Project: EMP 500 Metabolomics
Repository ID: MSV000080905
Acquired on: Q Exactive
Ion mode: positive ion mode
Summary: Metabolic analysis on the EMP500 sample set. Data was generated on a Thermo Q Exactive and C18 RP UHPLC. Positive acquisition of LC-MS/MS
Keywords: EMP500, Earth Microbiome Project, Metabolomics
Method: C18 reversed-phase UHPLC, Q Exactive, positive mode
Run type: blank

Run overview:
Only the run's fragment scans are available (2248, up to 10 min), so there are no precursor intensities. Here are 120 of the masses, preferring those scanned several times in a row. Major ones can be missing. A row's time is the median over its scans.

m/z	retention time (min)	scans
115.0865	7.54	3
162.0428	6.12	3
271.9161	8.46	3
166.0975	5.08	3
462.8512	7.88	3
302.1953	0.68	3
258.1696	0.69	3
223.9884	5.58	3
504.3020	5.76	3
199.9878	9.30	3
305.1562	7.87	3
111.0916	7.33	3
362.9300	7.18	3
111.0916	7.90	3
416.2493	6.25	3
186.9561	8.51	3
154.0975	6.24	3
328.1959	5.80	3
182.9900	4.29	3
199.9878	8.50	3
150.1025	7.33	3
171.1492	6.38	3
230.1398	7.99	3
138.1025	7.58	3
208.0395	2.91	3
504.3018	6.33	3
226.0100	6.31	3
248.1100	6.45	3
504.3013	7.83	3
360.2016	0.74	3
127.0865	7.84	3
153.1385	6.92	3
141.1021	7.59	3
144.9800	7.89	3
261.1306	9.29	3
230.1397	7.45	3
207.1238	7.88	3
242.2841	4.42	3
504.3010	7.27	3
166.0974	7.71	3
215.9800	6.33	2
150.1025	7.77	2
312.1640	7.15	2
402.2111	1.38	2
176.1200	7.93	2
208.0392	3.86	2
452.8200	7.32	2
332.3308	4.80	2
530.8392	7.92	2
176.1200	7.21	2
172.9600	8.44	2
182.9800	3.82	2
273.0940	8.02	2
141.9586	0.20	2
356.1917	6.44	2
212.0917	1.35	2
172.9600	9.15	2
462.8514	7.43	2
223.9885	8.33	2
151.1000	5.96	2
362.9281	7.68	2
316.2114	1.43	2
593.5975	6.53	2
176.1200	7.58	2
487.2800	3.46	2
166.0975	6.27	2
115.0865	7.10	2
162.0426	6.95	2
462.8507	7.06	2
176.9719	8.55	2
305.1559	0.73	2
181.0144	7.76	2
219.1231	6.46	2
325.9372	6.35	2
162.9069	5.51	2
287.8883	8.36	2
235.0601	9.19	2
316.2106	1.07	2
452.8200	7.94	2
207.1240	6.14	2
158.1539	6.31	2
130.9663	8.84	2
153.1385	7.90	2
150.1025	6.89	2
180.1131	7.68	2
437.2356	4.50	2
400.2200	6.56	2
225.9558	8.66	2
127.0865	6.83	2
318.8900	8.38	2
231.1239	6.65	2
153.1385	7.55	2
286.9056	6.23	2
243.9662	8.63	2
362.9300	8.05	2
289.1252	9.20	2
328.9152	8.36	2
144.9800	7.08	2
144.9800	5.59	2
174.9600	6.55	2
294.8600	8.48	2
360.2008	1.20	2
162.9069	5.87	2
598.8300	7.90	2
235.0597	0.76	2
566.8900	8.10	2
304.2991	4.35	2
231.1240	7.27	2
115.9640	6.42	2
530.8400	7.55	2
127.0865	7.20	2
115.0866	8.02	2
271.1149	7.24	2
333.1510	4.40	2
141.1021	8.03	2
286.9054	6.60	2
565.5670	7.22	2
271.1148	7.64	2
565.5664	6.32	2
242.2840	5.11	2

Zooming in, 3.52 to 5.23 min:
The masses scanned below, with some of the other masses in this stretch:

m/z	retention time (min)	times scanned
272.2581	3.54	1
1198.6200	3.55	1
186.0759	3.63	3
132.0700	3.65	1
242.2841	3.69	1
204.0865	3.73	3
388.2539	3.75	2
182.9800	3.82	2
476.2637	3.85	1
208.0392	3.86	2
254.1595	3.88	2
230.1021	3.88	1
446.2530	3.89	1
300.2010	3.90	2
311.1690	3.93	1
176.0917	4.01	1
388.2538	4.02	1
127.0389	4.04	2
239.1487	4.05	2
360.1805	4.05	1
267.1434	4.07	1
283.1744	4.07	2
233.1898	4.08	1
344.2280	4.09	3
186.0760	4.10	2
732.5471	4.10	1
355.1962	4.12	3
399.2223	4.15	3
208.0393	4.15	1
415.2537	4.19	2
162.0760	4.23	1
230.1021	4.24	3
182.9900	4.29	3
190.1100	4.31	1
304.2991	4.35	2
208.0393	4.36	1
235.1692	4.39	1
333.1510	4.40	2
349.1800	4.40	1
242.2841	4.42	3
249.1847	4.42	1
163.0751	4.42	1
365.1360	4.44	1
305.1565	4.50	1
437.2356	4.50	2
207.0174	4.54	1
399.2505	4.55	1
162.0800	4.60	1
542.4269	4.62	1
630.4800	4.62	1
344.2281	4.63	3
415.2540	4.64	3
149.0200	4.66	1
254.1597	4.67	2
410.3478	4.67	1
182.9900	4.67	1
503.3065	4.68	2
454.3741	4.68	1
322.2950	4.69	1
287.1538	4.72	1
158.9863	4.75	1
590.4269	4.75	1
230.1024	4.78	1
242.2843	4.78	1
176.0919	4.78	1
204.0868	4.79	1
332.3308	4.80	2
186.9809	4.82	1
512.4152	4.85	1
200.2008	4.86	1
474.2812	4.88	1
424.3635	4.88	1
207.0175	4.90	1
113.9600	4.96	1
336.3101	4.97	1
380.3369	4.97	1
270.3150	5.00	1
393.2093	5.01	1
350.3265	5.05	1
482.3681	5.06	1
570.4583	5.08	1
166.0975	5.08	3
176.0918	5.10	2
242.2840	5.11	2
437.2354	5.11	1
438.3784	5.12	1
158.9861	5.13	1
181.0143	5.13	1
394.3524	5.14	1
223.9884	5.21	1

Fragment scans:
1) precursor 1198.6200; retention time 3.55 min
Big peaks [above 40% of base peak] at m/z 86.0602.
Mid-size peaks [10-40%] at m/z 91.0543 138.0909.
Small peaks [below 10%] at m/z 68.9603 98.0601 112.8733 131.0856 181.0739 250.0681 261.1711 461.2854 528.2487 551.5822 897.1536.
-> Ion C56H96NO26+, likely [2M+NH4]+ of C28H46O13; structure open. This ion alone may not settle the call.
Peak assignments:
- 461.2854 = C34H37O+
- 261.1711 = C13H25O5+
- 138.0909 = C8H12NO+
- 131.0856 = C10H11+
- 98.0601 = C5H8NO+
- 91.0543 = C7H7+
- 86.0602 = C4H8NO+

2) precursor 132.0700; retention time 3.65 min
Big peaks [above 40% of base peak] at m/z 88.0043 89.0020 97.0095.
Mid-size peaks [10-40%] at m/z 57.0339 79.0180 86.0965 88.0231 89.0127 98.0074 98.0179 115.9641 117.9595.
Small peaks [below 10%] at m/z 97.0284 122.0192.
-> By mass alone: 86.0965 C5H12N+.

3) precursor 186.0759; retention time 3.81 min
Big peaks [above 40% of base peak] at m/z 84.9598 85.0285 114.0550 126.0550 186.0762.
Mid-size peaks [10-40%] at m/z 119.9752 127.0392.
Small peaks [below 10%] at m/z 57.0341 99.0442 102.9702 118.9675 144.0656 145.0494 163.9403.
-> Ion formula C8H12NO4+; adduct and structure open.
Peak assignments:
- 186.0762 = C8H12NO4+ precursor
- 145.0494 = C6H9O4+ (loss of C2H3N)
- 144.0656 = C6H10NO3+ (loss of C2H2O)
- 127.0392 = C6H7O3+ (loss of C2H5NO)
- 126.0550 = C6H8NO2+ (loss of C2H4O2)
- 114.0550 = C5H8NO2+ (loss of C3H4O2)
- 99.0442 = C5H7O2+ (loss of C3H5NO2)
- 85.0285 = C4H5O2+ (loss of C4H7NO2)
- 57.0341 = C3H5O+ (loss of C5H7NO3)

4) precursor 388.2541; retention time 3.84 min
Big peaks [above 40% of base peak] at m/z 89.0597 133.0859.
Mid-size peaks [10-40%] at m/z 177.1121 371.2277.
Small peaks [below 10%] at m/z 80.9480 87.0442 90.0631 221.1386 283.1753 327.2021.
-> Best structure, with high confidence: Octaethylene glycol, OCCOCCOCCOCCOCCOCCOCCOCCO (C16H34O9, [M+NH4]+). Class: Organooxygen compounds.
Candidates for C16H34O9 [M+NH4]+, with the chance of each:
- Octaethylene glycol, OCCOCCOCCOCCOCCOCCOCCOCCO, p=0.90
- other, p=0.10
Peak assignments:
- 371.2277 = C16H35O9+ (loss of NH3)
- 177.1121 = C8H17O4+ (piece *CCOCCOCCOCCO)
- 89.0597 = C4H9O2+ (piece *CCOCCO)
- 87.0442 = C4H7O2+

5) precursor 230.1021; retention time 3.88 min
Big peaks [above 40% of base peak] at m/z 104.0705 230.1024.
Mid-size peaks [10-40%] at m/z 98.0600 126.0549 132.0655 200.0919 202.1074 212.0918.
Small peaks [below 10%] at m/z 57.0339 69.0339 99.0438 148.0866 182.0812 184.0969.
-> Ion formula C10H16NO5+; adduct and structure open.
Peak assignments:
- 230.1024 = C10H16NO5+ precursor
- 212.0918 = C10H14NO4+ (loss of H2O)
- 202.1074 = C9H16NO4+ (loss of CO)
- 200.0919 = C9H14NO4+ (loss of CH2O)
- 184.0969 = C9H14NO3+ (loss of CH2O2)
- 182.0812 = C9H12NO3+ (loss of CH4O2)
- 132.0655 = C5H10NO3+ (loss of C5H6O2)
- 126.0549 = C6H8NO2+ (loss of C4H8O3)
- 104.0705 = C4H10NO2+ (loss of C6H6O3)
- 99.0438 = C5H7O2+ (loss of C5H9NO3)
- 98.0600 = C5H8NO+ (loss of C5H8O4)
- 69.0339 = C4H5O+ (loss of C6H11NO4)
- 57.0339 = C3H5O+ (loss of C7H11NO4)

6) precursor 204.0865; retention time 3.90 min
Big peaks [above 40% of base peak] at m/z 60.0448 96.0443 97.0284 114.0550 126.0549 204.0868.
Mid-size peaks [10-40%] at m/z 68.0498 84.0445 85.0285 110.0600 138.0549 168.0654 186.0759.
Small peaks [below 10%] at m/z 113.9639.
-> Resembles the [M+H-H2O]+ spectrum of Glucosamine (NC1C(O)OC(CO)C(O)C1O, m/z 162.0761); the precursor differs by +C2H2O. Ion formula C8H14NO5+. Suggests an acetyl group added. The formula is firmer than the structure.
Peak assignments:
- 204.0868 = C8H14NO5+ precursor
- 186.0759 = C8H12NO4+ (loss of H2O)
- 168.0654 = C8H10NO3+ (loss of 2 H2O)
- 138.0549 = C7H8NO2+
- 126.0549 = C6H8NO2+ (loss of C2H6O3)
- 114.0550 = C5H8NO2+ (loss of C3H6O3)
- 110.0600 = C6H8NO+ (loss of C2H6O4)
- 97.0284 = C5H5O2+ (loss of C3H9NO3)
- 96.0443 = C5H6NO+ (loss of C3H8O4)
- 85.0285 = C4H5O2+ (loss of C4H9NO3)
- 84.0445 = C4H6NO+ (loss of C4H8O4)
- 68.0498 = C4H6N+ (loss of C4H8O5)
- 60.0448 = C2H6NO+ (loss of C6H8O4)

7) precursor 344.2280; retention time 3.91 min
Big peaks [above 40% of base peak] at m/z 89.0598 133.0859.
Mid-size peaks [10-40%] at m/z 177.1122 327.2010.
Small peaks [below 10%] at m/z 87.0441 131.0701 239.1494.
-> Best structure, with high confidence: heptaethylene glycol, OCCOCCOCCOCCOCCOCCOCCO (C14H30O8, [M+NH4]+). Class: Organooxygen compounds.
Candidates for C14H30O8 [M+NH4]+, with the chance of each:
- heptaethylene glycol, OCCOCCOCCOCCOCCOCCOCCO, p=0.96
- other, p=0.04
Peak assignments:
- 327.2010 = C14H31O8+ (loss of NH3)
- 177.1122 = C8H17O4+ (piece *CCOCCOCCOCCO)
- 89.0598 = C4H9O2+ (piece *CCOCCO)
- 87.0441 = C4H7O2+

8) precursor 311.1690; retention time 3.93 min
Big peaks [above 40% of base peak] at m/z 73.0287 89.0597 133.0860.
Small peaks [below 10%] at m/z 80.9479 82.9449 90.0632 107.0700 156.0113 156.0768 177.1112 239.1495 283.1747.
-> Ion C13H27O8+, likely [M+H]+ of C13H26O8; structure open.
Candidates for C13H26O8 [M+H]+, with the chance of each:
- O=COCCOCCOCCOCCOCCOCCO, p=0.58
- O=C(O)CCOCCOCCOCCOCCOCCO, p=0.03
- other, p=0.39
Peak assignments:
- 283.1747 = C12H27O7+ (loss of CO)
- 239.1495 = C10H23O6+ (loss of C3H4O2)
- 177.1112 = C8H17O4+ (loss of C5H10O4)
- 89.0597 = C4H9O2+
- 73.0287 = C3H5O2+

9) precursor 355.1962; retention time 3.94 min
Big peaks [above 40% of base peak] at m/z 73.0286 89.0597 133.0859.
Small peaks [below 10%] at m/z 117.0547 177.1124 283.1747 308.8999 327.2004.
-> Ion C15H31O9+, likely [M+H]+ of C15H30O9; structure open. Class: Carboxylic acids and derivatives.
Candidates for C15H30O9 [M+H]+, with the chance of each:
- O=COCCOCCOCCOCCOCCOCCOCCO (in silico), p=0.22
- other, p=0.78
Peak assignments:
- 327.2004 = C14H31O8+ (loss of CO)
- 177.1124 = C8H17O4+ (loss of C7H14O5)
- 89.0597 = C4H9O2+
- 73.0286 = C3H5O2+

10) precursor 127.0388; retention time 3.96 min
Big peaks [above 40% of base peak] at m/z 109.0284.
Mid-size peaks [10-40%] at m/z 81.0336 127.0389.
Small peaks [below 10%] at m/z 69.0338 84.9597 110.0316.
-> Ion formula C6H7O3+; adduct and structure open.
Peak assignments:
- 127.0389 = C6H7O3+ precursor
- 109.0284 = C6H5O2+ (loss of H2O)
- 81.0336 = C5H5O+ (loss of CH2O2)

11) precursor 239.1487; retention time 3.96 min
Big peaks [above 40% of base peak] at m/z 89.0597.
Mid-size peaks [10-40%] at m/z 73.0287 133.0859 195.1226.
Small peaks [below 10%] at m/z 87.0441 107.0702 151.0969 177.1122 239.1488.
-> Ion formula C10H23O6+; adduct and structure open. Class: Organooxygen compounds. May be an in-source fragment.
Peak assignments:
- 239.1488 = C10H23O6+ precursor
- 195.1226 = C8H19O5+ (loss of C2H4O)
- 177.1122 = C8H17O4+ (loss of C2H6O2)
- 89.0597 = C4H9O2+ (loss of C6H14O4)
- 73.0287 = C3H5O2+

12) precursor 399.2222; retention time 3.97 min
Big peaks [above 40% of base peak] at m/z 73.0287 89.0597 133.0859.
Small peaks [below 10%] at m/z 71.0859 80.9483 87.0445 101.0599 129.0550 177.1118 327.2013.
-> Ion C17H35O10+, likely [M+H]+ of C17H34O10; structure open.
Candidates for C17H34O10 [M+H]+, with the chance of each:
- O=COCCOCCOCCOCCOCCOCCOCCOCCO (in silico), p=0.17
- O=C(O)CCOCCOCCOCCOCCOCCOCCOCCO, p=0.15
- other, p=0.68
Peak assignments:
- 177.1118 = C8H17O4+
- 129.0550 = C6H9O3+
- 89.0597 = C4H9O2+
- 87.0445 = C4H7O2+
- 73.0287 = C3H5O2+
- 71.0859 = C5H11+

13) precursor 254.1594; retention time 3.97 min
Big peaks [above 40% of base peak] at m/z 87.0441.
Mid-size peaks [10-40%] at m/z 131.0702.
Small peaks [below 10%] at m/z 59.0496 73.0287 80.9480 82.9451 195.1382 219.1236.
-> Ion formula C10H24NO6+; adduct and structure open.
Peak assignments:
- 219.1236 = C10H19O5+ (loss of H2O + NH3)
- 131.0702 = C6H11O3+
- 87.0441 = C4H7O2+
- 73.0287 = C3H5O2+

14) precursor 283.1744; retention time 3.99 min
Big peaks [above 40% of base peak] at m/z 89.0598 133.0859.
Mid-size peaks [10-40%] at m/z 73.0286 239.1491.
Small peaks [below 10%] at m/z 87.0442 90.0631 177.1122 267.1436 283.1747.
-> [M+H]+, C12H26O7, O(CCO)CCOCCOCCOCCOCCO, Hexaethylene glycol [level 2].
Peak assignments:
- 283.1747 = C12H27O7+ precursor
- 239.1491 = C10H23O6+ (loss of C2H4O)
- 177.1122 = C8H17O4+ (piece *CCOCCOCCOCCO)
- 89.0598 = C4H9O2+ (piece *CCOCCO)
- 87.0442 = C4H7O2+

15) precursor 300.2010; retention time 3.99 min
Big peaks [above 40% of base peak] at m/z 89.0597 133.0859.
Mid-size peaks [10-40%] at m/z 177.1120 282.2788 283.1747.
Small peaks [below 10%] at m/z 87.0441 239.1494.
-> Best structure, with high confidence: Hexaethylene glycol, OCCOCCOCCOCCOCCOCCO (C12H26O7, [M+NH4]+).
Candidates for C12H26O7 [M+NH4]+, with the chance of each:
- Hexaethylene glycol, OCCOCCOCCOCCOCCOCCO, p=0.94
- other, p=0.06
Peak assignments:
- 283.1747 = C12H27O7+ (loss of NH3)
- 89.0597 = C4H9O2+ (piece *CCOCCO)
- 87.0441 = C4H7O2+

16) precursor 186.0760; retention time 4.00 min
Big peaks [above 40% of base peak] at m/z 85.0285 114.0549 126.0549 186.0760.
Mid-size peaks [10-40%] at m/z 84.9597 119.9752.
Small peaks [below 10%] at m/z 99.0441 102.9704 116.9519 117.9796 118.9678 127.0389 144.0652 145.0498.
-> Ion formula C8H12NO4+; adduct and structure open.
Peak assignments:
- 186.0760 = C8H12NO4+ precursor
- 145.0498 = C6H9O4+ (loss of C2H3N)
- 144.0652 = C6H10NO3+ (loss of C2H2O)
- 127.0389 = C6H7O3+ (loss of C2H5NO)
- 126.0549 = C6H8NO2+ (loss of C2H4O2)
- 114.0549 = C5H8NO2+ (loss of C3H4O2)
- 99.0441 = C5H7O2+ (loss of C3H5NO2)
- 85.0285 = C4H5O2+ (loss of C4H7NO2)

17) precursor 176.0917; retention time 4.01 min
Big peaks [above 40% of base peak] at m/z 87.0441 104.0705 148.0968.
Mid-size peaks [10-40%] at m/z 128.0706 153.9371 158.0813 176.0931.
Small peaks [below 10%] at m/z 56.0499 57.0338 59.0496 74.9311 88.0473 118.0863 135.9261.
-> Ion formula C7H14NO4+; adduct and structure open.
Peak assignments:
- 176.0931 = C7H14NO4+ precursor
- 158.0813 = C7H12NO3+ (loss of H2O)
- 148.0968 = C6H14NO3+ (loss of CO)
- 128.0706 = C6H10NO2+ (loss of CH4O2)
- 118.0863 = C5H12NO2+ (loss of C2H2O2)
- 104.0705 = C4H10NO2+ (loss of C3H4O2)
- 87.0441 = C4H7O2+ (loss of C3H7NO2)
- 59.0496 = C3H7O+ (loss of C4H7NO3)
- 56.0499 = C3H6N+ (loss of C4H8O4)

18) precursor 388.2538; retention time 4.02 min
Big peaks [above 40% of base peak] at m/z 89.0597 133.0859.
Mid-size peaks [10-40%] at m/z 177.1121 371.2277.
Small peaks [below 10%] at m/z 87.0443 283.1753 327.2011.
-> Best structure, with high confidence: Octaethylene glycol, OCCOCCOCCOCCOCCOCCOCCOCCO (C16H34O9, [M+NH4]+). Class: Organooxygen compounds.
Candidates for C16H34O9 [M+NH4]+, with the chance of each:
- Octaethylene glycol, OCCOCCOCCOCCOCCOCCOCCOCCO, p=0.91
- other, p=0.09
Peak assignments:
- 371.2277 = C16H35O9+ (loss of NH3)
- 177.1121 = C8H17O4+ (piece *CCOCCOCCOCCO)
- 89.0597 = C4H9O2+ (piece *CCOCCO)
- 87.0443 = C4H7O2+

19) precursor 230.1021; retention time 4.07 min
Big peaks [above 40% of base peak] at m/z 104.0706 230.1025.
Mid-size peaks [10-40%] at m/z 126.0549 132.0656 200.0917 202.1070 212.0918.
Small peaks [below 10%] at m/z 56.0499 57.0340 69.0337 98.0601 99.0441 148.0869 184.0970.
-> Ion formula C10H16NO5+; adduct and structure open.
Peak assignments:
- 230.1025 = C10H16NO5+ precursor
- 212.0918 = C10H14NO4+ (loss of H2O)
- 202.1070 = C9H16NO4+ (loss of CO)
- 200.0917 = C9H14NO4+ (loss of CH2O)
- 184.0970 = C9H14NO3+ (loss of CH2O2)
- 132.0656 = C5H10NO3+ (loss of C5H6O2)
- 126.0549 = C6H8NO2+ (loss of C4H8O3)
- 104.0706 = C4H10NO2+ (loss of C6H6O3)
- 99.0441 = C5H7O2+ (loss of C5H9NO3)
- 98.0601 = C5H8NO+ (loss of C5H8O4)
- 69.0337 = C4H5O+ (loss of C6H11NO4)
- 57.0340 = C3H5O+ (loss of C7H11NO4)
- 56.0499 = C3H6N+ (loss of C7H10O5)

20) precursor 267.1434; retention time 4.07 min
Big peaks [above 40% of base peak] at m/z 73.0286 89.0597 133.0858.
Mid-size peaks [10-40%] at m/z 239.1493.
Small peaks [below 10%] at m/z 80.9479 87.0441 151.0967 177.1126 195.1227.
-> Ion C11H23O7+, likely [M+H]+ of C11H22O7; structure open.
Candidates for C11H22O7 [M+H]+, with the chance of each:
- O=COCCOCCOCCOCCOCCO (in silico), p=0.22
- other, p=0.78
Peak assignments:
- 239.1493 = C10H23O6+ (loss of CO)
- 195.1227 = C8H19O5+ (loss of C3H4O2)
- 177.1126 = C8H17O4+ (loss of C3H6O3)
- 151.0967 = C6H15O4+ (loss of C5H8O3)
- 89.0597 = C4H9O2+ (loss of C7H14O5)
- 73.0286 = C3H5O2+ (loss of C8H18O5)

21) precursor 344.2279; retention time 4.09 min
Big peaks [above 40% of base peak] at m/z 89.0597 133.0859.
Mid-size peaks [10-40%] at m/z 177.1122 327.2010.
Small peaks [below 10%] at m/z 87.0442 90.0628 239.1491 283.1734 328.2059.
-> Best structure, with high confidence: heptaethylene glycol, OCCOCCOCCOCCOCCOCCOCCO (C14H30O8, [M+NH4]+). Class: Organooxygen compounds.
Candidates for C14H30O8 [M+NH4]+, with the chance of each:
- heptaethylene glycol, OCCOCCOCCOCCOCCOCCOCCO, p=0.96
- other, p=0.04
Peak assignments:
- 327.2010 = C14H31O8+ (loss of NH3)
- 177.1122 = C8H17O4+ (piece *CCOCCOCCOCCO)
- 89.0597 = C4H9O2+ (piece *CCOCCO)
- 87.0442 = C4H7O2+

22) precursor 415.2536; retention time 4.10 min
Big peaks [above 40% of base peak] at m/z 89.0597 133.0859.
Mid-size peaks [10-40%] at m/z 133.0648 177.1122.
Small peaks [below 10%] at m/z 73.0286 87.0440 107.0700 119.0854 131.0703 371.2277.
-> C18H38O10, [M+H]+: Nonaethylene glycol or an isomer (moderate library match). OCCOCCOCCOCCOCCOCCOCCOCCOCCO. Belongs to Organic oxygen compounds > Organooxygen compounds.
Peak assignments:
- 371.2277 = C16H35O9+ (loss of C2H4O)
- 177.1122 = C8H17O4+
- 131.0703 = C6H11O3+
- 107.0700 = C4H11O3+
- 89.0597 = C4H9O2+
- 87.0440 = C4H7O2+

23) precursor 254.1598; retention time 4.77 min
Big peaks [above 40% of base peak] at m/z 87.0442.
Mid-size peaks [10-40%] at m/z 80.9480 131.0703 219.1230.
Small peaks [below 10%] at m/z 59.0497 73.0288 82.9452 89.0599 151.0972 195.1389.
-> Ion C10H24NO6+, likely [M+NH4]+ of C10H20O6; structure open.
Candidates for C10H20O6 [M+NH4]+, with the chance of each:
- O=CCOCCOCCOCCOCCO, p=0.07
- 2-[2-[2-(2-hydroxyethoxy)ethoxy]ethoxy]ethyl acetate, CC(=O)OCCOCCOCCOCCO (in silico), p=0.03
- other, p=0.90
Peak assignments:
- 219.1230 = C10H19O5+ (loss of H2O + NH3)
- 131.0703 = C6H11O3+
- 89.0599 = C4H9O2+ (loss of C6H15NO4)
- 87.0442 = C4H7O2+
- 73.0288 = C3H5O2+

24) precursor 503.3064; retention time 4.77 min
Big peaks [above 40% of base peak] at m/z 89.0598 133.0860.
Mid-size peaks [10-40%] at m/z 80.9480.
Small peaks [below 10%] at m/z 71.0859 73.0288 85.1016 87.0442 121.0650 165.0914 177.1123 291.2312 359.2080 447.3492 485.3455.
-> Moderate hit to undecaethylene glycol, OCCOCCOCCOCCOCCOCCOCCOCCOCCOCCOCCO; C22H46O12 as [M+H]+. The formula is firmer than the structure. Belongs to Organic oxygen compounds > Organooxygen compounds.
Peak assignments:
- 177.1123 = C8H17O4+
- 89.0598 = C4H9O2+
- 87.0442 = C4H7O2+

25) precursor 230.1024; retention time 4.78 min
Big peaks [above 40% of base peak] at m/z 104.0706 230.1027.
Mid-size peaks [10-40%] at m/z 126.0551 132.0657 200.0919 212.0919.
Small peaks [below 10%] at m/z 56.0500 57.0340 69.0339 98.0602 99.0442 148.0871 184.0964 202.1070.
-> Ion formula C10H16NO5+; adduct and structure open.
Peak assignments:
- 230.1027 = C10H16NO5+ precursor
- 212.0919 = C10H14NO4+ (loss of H2O)
- 202.1070 = C9H16NO4+ (loss of CO)
- 200.0919 = C9H14NO4+ (loss of CH2O)
- 184.0964 = C9H14NO3+ (loss of CH2O2)
- 132.0657 = C5H10NO3+ (loss of C5H6O2)
- 126.0551 = C6H8NO2+ (loss of C4H8O3)
- 104.0706 = C4H10NO2+ (loss of C6H6O3)
- 99.0442 = C5H7O2+ (loss of C5H9NO3)
- 98.0602 = C5H8NO+ (loss of C5H8O4)
- 69.0339 = C4H5O+ (loss of C6H11NO4)
- 57.0340 = C3H5O+ (loss of C7H11NO4)
- 56.0500 = C3H6N+ (loss of C7H10O5)

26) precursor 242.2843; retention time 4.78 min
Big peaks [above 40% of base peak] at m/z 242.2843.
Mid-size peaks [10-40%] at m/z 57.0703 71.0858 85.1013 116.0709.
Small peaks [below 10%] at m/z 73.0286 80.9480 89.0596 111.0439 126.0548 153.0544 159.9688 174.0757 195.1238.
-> Ion formula C16H36N+; adduct and structure open. Class: Organonitrogen compounds.
Peak assignments:
- 242.2843 = C16H36N+ precursor
- 85.1013 = C6H13+ (loss of C10H23N)
- 71.0858 = C5H11+ (loss of C11H25N)
- 57.0703 = C4H9+ (loss of C12H27N)

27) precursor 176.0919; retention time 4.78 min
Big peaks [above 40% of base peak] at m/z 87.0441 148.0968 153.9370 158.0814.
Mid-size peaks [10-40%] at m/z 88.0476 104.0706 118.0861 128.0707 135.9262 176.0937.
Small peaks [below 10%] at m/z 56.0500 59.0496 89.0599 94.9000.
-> Ion formula C7H14NO4+; adduct and structure open.
Peak assignments:
- 176.0937 = C7H14NO4+ precursor
- 158.0814 = C7H12NO3+ (loss of H2O)
- 148.0968 = C6H14NO3+ (loss of CO)
- 128.0707 = C6H10NO2+ (loss of CH4O2)
- 118.0861 = C5H12NO2+ (loss of C2H2O2)
- 104.0706 = C4H10NO2+ (loss of C3H4O2)
- 89.0599 = C4H9O2+ (loss of C3H5NO2)
- 87.0441 = C4H7O2+ (loss of C3H7NO2)
- 59.0496 = C3H7O+ (loss of C4H7NO3)
- 56.0500 = C3H6N+ (loss of C4H8O4)

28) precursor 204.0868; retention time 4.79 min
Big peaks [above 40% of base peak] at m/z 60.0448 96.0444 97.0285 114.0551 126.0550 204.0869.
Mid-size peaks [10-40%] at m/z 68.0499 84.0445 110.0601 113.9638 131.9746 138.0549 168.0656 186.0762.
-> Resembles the [M+H-H2O]+ spectrum of Glucosamine (NC1C(O)OC(CO)C(O)C1O, m/z 162.0761); the precursor differs by +C2H2O. That gives C8H14NO5+. The scaffold is a hypothesis.
Peak assignments:
- 204.0869 = C8H14NO5+ precursor
- 186.0762 = C8H12NO4+ (loss of H2O)
- 168.0656 = C8H10NO3+ (loss of 2 H2O)
- 138.0549 = C7H8NO2+
- 126.0550 = C6H8NO2+ (loss of C2H6O3)
- 114.0551 = C5H8NO2+ (loss of C3H6O3)
- 110.0601 = C6H8NO+ (loss of C2H6O4)
- 97.0285 = C5H5O2+ (loss of C3H9NO3)
- 96.0444 = C5H6NO+ (loss of C3H8O4)
- 84.0445 = C4H6NO+ (loss of C4H8O4)
- 68.0499 = C4H6N+ (loss of C4H8O5)
- 60.0448 = C2H6NO+ (loss of C6H8O4)

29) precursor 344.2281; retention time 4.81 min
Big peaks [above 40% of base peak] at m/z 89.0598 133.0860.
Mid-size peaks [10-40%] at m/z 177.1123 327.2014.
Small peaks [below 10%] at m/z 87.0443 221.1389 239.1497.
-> Best structure, with high confidence: heptaethylene glycol, OCCOCCOCCOCCOCCOCCOCCO (C14H30O8, [M+NH4]+). Class: Organooxygen compounds.
Candidates for C14H30O8 [M+NH4]+, with the chance of each:
- heptaethylene glycol, OCCOCCOCCOCCOCCOCCOCCO, p=0.96
- other, p=0.04
Peak assignments:
- 327.2014 = C14H31O8+ (loss of NH3)
- 177.1123 = C8H17O4+ (piece *CCOCCOCCOCCO)
- 89.0598 = C4H9O2+ (piece *CCOCCO)

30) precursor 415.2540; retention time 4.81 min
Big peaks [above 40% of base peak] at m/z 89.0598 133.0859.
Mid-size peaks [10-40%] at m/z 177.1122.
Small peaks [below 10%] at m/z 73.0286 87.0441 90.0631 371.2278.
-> Tentative: Nonaethylene glycol (C18H38O10, [M+H]+), OCCOCCOCCOCCOCCOCCOCCOCCOCCO, or a close isomer.
Peak assignments:
- 371.2278 = C16H35O9+ (loss of C2H4O)
- 177.1122 = C8H17O4+
- 89.0598 = C4H9O2+
- 87.0441 = C4H7O2+

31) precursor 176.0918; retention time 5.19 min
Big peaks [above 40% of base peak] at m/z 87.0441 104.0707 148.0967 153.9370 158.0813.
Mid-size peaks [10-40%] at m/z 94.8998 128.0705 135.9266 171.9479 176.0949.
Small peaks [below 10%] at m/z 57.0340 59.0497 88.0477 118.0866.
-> Ion formula C7H14NO4+; adduct and structure open.
Peak assignments:
- 158.0813 = C7H12NO3+ (loss of H2O)
- 148.0967 = C6H14NO3+ (loss of CO)
- 128.0705 = C6H10NO2+ (loss of CH4O2)
- 118.0866 = C5H12NO2+ (loss of C2H2O2)
- 104.0707 = C4H10NO2+ (loss of C3H4O2)
- 87.0441 = C4H7O2+ (loss of C3H7NO2)
- 59.0497 = C3H7O+ (loss of C4H7NO3)
- 57.0340 = C3H5O+ (loss of C4H9NO3)

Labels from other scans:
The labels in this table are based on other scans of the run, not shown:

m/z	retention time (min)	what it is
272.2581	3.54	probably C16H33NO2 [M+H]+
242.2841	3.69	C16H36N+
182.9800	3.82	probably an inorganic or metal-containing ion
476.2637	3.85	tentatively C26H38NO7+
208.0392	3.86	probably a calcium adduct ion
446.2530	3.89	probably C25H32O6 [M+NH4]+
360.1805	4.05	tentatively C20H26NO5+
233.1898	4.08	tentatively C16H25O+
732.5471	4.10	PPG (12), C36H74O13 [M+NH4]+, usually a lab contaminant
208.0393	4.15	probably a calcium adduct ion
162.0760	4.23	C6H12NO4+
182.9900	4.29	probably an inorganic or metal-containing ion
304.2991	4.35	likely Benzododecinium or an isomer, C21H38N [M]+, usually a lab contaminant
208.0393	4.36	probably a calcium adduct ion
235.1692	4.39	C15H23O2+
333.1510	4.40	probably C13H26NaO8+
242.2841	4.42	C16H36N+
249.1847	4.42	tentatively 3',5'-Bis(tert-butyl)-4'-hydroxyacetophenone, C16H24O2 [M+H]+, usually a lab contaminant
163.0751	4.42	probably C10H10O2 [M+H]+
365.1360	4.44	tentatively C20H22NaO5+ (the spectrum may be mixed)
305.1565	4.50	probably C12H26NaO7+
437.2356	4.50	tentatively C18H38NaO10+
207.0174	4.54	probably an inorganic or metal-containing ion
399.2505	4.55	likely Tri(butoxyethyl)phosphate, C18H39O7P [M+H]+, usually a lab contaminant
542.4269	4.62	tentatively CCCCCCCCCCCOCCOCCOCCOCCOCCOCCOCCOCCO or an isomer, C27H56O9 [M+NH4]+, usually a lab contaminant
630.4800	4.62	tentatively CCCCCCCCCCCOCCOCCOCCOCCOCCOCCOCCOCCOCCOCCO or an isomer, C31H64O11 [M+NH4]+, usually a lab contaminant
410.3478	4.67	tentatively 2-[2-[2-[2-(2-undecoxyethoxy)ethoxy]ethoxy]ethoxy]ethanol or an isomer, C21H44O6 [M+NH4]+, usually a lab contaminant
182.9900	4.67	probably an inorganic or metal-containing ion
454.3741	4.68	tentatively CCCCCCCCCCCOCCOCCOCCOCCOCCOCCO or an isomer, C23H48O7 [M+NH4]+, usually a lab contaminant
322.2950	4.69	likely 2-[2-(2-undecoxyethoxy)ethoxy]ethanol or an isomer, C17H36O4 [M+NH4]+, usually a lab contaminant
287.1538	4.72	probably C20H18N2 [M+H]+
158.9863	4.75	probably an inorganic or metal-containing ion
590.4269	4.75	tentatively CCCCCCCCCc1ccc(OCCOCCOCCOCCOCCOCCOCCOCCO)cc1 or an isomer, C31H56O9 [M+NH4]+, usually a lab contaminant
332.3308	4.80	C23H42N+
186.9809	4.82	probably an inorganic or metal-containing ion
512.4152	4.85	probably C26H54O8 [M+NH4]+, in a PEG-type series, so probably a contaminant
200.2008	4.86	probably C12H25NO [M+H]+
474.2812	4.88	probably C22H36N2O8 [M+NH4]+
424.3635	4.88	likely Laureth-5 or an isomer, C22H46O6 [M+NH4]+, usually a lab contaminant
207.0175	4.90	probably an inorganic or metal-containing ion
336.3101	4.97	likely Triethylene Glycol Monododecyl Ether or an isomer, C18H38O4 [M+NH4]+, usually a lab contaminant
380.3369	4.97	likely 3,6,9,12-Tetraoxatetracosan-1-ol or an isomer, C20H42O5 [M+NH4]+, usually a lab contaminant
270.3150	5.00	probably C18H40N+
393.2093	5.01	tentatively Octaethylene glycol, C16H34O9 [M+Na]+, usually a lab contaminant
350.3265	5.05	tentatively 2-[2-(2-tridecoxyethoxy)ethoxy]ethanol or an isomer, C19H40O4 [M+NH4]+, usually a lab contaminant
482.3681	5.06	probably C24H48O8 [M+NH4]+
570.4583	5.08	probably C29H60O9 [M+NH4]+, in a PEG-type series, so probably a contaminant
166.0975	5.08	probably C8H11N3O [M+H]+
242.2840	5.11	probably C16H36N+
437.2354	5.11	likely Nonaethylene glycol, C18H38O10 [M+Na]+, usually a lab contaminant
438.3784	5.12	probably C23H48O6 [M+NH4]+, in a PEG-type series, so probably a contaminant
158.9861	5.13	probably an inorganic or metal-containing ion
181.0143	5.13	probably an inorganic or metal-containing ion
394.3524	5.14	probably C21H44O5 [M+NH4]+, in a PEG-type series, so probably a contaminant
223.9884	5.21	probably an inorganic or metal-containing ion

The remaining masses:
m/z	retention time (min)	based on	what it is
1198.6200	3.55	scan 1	probably C28H46O13 [2M+NH4]+
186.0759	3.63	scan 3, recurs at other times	C8H12NO4+ (perhaps background, or a peak's tail)
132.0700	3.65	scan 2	not assigned
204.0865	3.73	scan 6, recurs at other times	C8H14NO5+ (perhaps background, or a peak's tail)
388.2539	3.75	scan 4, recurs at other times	Octaethylene glycol, C16H34O9 [M+NH4]+, usually a lab contaminant (perhaps background, or a peak's tail)
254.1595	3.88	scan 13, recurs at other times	C10H24NO6+ (perhaps background, or a peak's tail)
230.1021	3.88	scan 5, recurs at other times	C10H16NO5+ (perhaps background, or a peak's tail)
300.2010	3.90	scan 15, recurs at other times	Hexaethylene glycol, C12H26O7 [M+NH4]+, usually a lab contaminant (perhaps background, or a peak's tail)
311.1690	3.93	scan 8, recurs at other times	probably C13H26O8 [M+H]+ (perhaps background, or a peak's tail)
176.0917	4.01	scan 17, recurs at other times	C7H14NO4+ (perhaps background, or a peak's tail)
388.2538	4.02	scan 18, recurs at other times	Octaethylene glycol, C16H34O9 [M+NH4]+, usually a lab contaminant (perhaps background, or a peak's tail)
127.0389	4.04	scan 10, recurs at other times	C6H7O3+ (perhaps background, or a peak's tail)
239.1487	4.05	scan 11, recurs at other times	C10H23O6+ (perhaps background, or a peak's tail)
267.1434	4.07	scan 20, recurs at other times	probably C11H22O7 [M+H]+ (perhaps background, or a peak's tail)
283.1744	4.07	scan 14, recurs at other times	putatively Hexaethylene glycol, C12H26O7 [M+H]+, usually a lab contaminant (perhaps background, or a peak's tail)
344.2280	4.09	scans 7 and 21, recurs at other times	heptaethylene glycol, C14H30O8 [M+NH4]+, usually a lab contaminant (perhaps background, or a peak's tail)
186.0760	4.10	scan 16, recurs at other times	C8H12NO4+ (perhaps background, or a peak's tail)
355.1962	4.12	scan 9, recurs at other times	probably C15H30O9 [M+H]+ (perhaps background, or a peak's tail)
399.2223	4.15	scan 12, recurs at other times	probably C17H34O10 [M+H]+ (perhaps background, or a peak's tail)
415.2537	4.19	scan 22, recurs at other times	tentatively Nonaethylene glycol or an isomer, C18H38O10 [M+H]+, usually a lab contaminant (perhaps background, or a peak's tail)
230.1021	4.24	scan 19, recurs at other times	C10H16NO5+ (perhaps background, or a peak's tail)
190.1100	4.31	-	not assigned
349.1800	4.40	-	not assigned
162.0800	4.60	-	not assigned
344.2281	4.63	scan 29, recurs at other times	heptaethylene glycol, C14H30O8 [M+NH4]+, usually a lab contaminant (perhaps background, or a peak's tail)
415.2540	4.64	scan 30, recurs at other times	tentatively Nonaethylene glycol or an isomer, C18H38O10 [M+H]+, usually a lab contaminant (perhaps background, or a peak's tail)
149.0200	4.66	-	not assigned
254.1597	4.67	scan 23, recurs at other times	probably C10H20O6 [M+NH4]+ (perhaps background, or a peak's tail)
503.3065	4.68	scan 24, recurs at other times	tentatively undecaethylene glycol or an isomer, C22H46O12 [M+H]+, usually a lab contaminant (perhaps background, or a peak's tail)
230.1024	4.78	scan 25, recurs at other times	C10H16NO5+ (perhaps background, or a peak's tail)
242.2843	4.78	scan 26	C16H36N+
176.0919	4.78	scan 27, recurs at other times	C7H14NO4+ (perhaps background, or a peak's tail)
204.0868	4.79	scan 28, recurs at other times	C8H14NO5+ (perhaps background, or a peak's tail)
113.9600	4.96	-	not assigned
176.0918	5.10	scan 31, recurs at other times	C7H14NO4+ (perhaps background, or a peak's tail)